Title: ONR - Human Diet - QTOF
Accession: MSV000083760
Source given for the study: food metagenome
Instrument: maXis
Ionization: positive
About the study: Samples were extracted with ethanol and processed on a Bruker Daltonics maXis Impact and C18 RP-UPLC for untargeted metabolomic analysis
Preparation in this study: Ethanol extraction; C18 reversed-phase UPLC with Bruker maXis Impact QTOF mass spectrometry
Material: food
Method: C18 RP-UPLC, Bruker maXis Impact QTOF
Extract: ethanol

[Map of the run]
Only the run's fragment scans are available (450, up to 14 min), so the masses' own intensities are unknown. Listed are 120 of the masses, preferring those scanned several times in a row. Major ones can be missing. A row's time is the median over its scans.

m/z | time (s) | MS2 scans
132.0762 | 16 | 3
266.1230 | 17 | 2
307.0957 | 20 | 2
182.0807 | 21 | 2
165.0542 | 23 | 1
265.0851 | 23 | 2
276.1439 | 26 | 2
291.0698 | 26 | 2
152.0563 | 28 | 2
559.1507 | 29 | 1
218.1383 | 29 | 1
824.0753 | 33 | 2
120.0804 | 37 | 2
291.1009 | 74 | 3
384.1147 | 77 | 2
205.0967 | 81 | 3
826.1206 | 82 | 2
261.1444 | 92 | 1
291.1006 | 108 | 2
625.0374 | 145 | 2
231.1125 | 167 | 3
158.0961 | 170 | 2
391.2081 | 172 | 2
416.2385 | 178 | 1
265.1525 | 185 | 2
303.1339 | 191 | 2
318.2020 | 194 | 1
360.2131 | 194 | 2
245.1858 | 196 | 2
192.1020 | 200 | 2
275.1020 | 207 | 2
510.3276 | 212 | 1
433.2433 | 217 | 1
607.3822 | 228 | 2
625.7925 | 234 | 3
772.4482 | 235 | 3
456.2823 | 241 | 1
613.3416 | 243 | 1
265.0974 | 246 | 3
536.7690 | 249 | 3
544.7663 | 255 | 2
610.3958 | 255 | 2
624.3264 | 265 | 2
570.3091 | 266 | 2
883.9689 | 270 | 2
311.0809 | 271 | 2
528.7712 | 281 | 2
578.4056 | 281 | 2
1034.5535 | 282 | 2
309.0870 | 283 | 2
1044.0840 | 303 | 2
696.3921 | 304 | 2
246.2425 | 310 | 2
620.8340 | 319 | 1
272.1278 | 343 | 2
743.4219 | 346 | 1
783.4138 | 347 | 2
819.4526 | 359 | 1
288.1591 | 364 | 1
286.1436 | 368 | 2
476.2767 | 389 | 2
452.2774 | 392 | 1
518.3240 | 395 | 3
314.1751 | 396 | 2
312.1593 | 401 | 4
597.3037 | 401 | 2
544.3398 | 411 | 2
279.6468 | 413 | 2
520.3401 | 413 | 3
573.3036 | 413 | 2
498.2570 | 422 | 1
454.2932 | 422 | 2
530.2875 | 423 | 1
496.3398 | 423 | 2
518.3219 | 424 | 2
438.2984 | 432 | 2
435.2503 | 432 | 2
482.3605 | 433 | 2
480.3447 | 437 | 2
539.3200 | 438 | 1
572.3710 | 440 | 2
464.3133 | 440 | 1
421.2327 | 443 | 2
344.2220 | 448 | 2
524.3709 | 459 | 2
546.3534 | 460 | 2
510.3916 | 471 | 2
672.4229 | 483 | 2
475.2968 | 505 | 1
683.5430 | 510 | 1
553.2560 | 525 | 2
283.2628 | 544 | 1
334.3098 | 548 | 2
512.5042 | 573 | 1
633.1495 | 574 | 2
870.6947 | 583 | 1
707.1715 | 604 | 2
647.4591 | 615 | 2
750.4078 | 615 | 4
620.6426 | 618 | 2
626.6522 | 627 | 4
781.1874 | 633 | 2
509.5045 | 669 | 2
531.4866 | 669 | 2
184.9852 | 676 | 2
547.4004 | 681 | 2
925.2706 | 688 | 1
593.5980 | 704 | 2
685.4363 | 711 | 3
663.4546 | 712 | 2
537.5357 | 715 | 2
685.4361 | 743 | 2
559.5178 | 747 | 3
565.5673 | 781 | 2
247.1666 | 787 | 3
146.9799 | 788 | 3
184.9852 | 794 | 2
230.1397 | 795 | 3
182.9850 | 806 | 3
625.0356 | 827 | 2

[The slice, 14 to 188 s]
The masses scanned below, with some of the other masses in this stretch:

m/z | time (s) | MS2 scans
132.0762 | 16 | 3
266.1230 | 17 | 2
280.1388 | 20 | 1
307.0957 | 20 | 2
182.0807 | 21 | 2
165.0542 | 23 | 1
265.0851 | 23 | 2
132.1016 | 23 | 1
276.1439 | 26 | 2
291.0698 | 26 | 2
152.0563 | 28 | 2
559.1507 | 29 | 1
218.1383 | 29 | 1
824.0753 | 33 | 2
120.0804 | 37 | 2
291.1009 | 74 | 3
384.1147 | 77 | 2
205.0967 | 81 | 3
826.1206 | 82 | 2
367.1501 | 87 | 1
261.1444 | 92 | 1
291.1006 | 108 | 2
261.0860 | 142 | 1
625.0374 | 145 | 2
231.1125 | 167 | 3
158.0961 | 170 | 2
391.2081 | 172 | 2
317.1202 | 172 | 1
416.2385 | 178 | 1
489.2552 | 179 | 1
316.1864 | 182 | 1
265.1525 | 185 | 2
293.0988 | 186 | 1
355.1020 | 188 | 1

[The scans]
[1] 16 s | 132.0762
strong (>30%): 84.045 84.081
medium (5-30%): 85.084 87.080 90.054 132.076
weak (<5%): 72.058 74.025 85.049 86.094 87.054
Ion formula probably C4H10N3O2+. Some main peaks are unassigned, so the spectrum may be mixed.

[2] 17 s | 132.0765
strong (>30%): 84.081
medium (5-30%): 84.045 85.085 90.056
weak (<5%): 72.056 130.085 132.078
Ion formula probably C4H10N3O2+. Some main peaks are unassigned, so the spectrum may be mixed.

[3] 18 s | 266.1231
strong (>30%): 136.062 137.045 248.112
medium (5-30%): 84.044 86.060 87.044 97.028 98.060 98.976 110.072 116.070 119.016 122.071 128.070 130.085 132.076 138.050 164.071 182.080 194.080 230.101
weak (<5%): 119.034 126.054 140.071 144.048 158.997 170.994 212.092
Ion formula C10H20NO7+; adduct and structure open. A better scan would help confirm this.

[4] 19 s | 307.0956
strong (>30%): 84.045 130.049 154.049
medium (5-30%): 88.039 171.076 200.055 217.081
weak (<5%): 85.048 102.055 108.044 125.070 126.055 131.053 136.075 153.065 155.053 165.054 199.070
Assigned ions: 154.049 C7H8NO3+, 130.049 C5H8NO3+, 84.045 C4H6NO+. Ion formula C11H19N2O6S+; adduct and structure open. Likely class: Carboxylic acids and derivatives.
Ranked candidates for C11H18N2O6S [M+H]+:
Glutamyl-S-(C3H5)-Cysteine sulfoxide, CC=C[S+]([O-])CC(NC(=O)CCC(N)C(=O)O)C(=O)O, p=0.26
other, p=0.74

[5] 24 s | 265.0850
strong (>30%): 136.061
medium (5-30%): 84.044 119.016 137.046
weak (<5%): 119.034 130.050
Fragments with one fitting formula: 137.046 C5H5N4O+, 84.044 C4H6NO+.

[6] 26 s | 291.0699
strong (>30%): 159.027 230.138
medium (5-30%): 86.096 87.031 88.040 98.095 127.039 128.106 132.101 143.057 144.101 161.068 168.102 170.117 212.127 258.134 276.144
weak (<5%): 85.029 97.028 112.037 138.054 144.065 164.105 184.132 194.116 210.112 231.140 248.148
Peaks explained: 161.068 C7H10N2NaO+, 159.027 C5H4N4NaO+, 88.040 C3H6NO2+. Ion formula C10H12N4NaO5+; adduct and structure open. Some main peaks are unassigned, so the spectrum may be mixed.

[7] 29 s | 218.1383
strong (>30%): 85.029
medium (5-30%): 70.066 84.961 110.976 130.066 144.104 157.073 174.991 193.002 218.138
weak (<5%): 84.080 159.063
Fragments: 130.066 C9H8N+, 85.029 C4H5O2+, 84.080 C5H10N+, 70.066 C4H8N+. Ion formula C10H20NO4+; adduct and structure open.

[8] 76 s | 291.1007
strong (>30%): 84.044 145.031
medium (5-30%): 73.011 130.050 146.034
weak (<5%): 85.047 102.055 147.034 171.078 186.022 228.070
Assigned product ions: 145.031 C6H9O2S+, 84.044 C4H6NO+. [M+H]+ of C11H18N2O5S. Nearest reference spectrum Glutamyl-S-allylcysteine, C=CCSCC(NC(=O)CCC(N)C(=O)O)C(=O)O; the fit is partial, so an isomer is as likely. Class: Organic acids and derivatives / Carboxylic acids and derivatives.

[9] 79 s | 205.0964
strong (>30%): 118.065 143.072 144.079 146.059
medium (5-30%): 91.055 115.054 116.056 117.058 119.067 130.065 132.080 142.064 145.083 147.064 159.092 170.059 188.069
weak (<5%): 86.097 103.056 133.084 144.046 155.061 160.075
Assigned ions: 146.059 C9H8NO+, 118.065 C8H8N+. Level 2: Tryptophan | C11H12N2O2 | [M+H]+ | NC(Cc1c[nH]c2ccccc12)C(=O)O. Compound class: Organoheterocyclic compounds > Indoles and derivatives.

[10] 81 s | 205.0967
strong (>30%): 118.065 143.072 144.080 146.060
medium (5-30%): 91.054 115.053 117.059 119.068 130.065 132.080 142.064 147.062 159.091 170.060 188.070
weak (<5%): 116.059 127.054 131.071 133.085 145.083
Assigned ions: 146.060 C9H8NO+, 118.065 C8H8N+. [M+H]+, C11H12N2O2, NC(Cc1c[nH]c2ccccc12)C(=O)O, Tryptophan [level 2]. Belongs to Organoheterocyclic compounds / Indoles and derivatives.

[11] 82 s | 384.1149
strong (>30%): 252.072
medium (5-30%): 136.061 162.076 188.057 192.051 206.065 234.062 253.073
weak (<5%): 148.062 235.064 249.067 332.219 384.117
Losses: C5H8O4 (an anhydropentose) to 252.072. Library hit: S-N6-succinyladenosine; C14H17N5O8; [M+H]+; O=C(O)CC(Nc1ncnc2c1ncn2C1OC(CO)C(O)C1O)C(=O)O. Isomers are not excluded. Belongs to Nucleosides, nucleotides, and analogues / Purine nucleosides.

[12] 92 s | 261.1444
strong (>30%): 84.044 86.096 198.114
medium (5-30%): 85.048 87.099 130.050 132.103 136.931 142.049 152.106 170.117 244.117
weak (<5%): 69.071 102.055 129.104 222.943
Marker ions: 86.096 leucine/isoleucine immonium. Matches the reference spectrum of gamma-Glutamylleucine. Formula C11H20N2O5, ion [M+H]+, structure CC(C)CC(NC(=O)CCC(N)C(=O)O)C(=O)O. Stereochemistry is not determined. Class: Organic acids and derivatives / Carboxylic acids and derivatives.

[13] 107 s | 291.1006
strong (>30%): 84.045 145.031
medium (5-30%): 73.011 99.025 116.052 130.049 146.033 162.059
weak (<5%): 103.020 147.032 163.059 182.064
Assigned product ions: 162.059 C6H12NO2S+, 145.031 C6H9O2S+, 130.049 C5H8NO3+, 99.025 C5H7S+, 84.045 C4H6NO+, 73.011 C3H5S+. Tentatively CC=CSCC(NC(=O)CCC(N)C(=O)O)C(=O)O (C11H18N2O5S, [M+H]+). Likely class: Carboxylic acids and derivatives.
Ranked candidates for C11H18N2O5S [M+H]+:
CC=CSCC(NC(=O)CCC(N)C(=O)O)C(=O)O, p=0.64
other, p=0.36

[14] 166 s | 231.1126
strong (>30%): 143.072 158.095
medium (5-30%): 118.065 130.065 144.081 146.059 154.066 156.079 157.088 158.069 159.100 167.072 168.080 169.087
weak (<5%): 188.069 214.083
Assigned product ions: 168.080 C12H10N+, 158.095 C11H12N+. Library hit: Tetrahydroharman-3-carboxylic acid; C13H14N2O2; [M+H]+; CC1NC(C(=O)O)Cc2c1[nH]c1ccccc21. Compound class: Alkaloids and derivatives > Harmala alkaloids.

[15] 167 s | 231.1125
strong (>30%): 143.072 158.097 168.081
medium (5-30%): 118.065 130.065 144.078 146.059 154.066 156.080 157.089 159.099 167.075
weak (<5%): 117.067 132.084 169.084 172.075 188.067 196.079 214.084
Peaks explained: 168.081 C12H10N+, 158.097 C11H12N+, 154.066 C11H8N+, 130.065 C9H8N+. Neutral formula C13H14N2O2 ([M+H]+); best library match Tetrahydroharman-3-carboxylic acid, SMILES CC1NC(C(=O)O)Cc2c1[nH]c1ccccc21. Belongs to Alkaloids and derivatives / Harmala alkaloids.

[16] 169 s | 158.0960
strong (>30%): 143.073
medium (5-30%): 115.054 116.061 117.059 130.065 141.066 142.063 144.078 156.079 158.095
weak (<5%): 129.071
Peaks explained: 130.065 C9H8N+, 115.054 C9H7+. Ion formula C11H12N+; adduct and structure open. May be an in-source fragment.

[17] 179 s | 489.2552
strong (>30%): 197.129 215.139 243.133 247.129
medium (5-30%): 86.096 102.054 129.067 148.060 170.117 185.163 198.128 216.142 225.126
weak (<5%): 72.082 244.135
Peaks explained: 247.129 C10H19N2O5+, 243.133 C11H19N2O4+, 215.139 C10H19N2O3+, 197.129 C10H17N2O2+. Ion formula C21H37N4O9+; adduct and structure open. Likely class: Polypeptides.

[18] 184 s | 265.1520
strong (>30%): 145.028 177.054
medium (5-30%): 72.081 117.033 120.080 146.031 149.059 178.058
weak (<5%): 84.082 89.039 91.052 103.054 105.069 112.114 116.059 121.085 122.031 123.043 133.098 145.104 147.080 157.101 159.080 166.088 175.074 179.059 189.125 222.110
Fragments with one fitting formula: 72.081 C4H10N+.

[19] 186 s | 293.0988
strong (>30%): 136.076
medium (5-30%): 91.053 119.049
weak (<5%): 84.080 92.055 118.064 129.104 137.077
Fragments with one fitting formula: 136.076 C8H10NO+, 91.053 C7H7+.

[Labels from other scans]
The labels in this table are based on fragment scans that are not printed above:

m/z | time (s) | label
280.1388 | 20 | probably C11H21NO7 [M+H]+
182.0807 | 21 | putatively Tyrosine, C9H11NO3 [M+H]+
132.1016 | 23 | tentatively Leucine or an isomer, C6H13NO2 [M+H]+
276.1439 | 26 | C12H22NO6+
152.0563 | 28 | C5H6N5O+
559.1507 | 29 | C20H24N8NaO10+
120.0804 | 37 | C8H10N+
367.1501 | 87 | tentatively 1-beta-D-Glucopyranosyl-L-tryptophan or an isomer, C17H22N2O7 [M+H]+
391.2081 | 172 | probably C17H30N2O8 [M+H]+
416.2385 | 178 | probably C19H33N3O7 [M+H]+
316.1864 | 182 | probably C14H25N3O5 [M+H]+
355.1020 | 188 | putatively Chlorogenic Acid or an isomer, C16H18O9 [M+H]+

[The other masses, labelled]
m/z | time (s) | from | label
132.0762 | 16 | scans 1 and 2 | tentatively C4H10N3O2+ (the spectrum may be mixed)
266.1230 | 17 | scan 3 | probably C10H20NO7+
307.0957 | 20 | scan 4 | C11H19N2O6S+
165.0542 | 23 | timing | probably [M+H-NH3]+ of the molecule that gives 182.0807 (putatively Tyrosine)
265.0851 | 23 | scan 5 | unknown
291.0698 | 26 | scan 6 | probably C10H12N4NaO5+ (the spectrum may be mixed)
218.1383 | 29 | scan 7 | C10H20NO4+
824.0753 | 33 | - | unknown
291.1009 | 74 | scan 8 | tentatively Glutamyl-S-allylcysteine or an isomer, C11H18N2O5S [M+H]+
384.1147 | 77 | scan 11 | putatively S-N6-succinyladenosine, C14H17N5O8 [M+H]+
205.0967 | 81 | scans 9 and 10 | putatively Tryptophan, C11H12N2O2 [M+H]+
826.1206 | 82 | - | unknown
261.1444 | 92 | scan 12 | putatively gamma-Glutamylleucine or an isomer, C11H20N2O5 [M+H]+
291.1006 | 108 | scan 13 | tentatively CC=CSCC(NC(=O)CCC(N)C(=O)O)C(=O)O, C11H18N2O5S [M+H]+
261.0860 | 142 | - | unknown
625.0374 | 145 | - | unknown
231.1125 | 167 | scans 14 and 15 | putatively Tetrahydroharman-3-carboxylic acid, C13H14N2O2 [M+H]+
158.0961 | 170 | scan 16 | C11H12N+
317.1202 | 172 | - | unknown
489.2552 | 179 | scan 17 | C21H37N4O9+
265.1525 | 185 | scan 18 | unknown
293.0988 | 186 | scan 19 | unknown

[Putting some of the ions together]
- At 21 s, 2 masses probably come from one molecule, putatively Tyrosine (C9H11NO3): 182.0807 [M+H]+ and 165.0542 [M+H-NH3]+.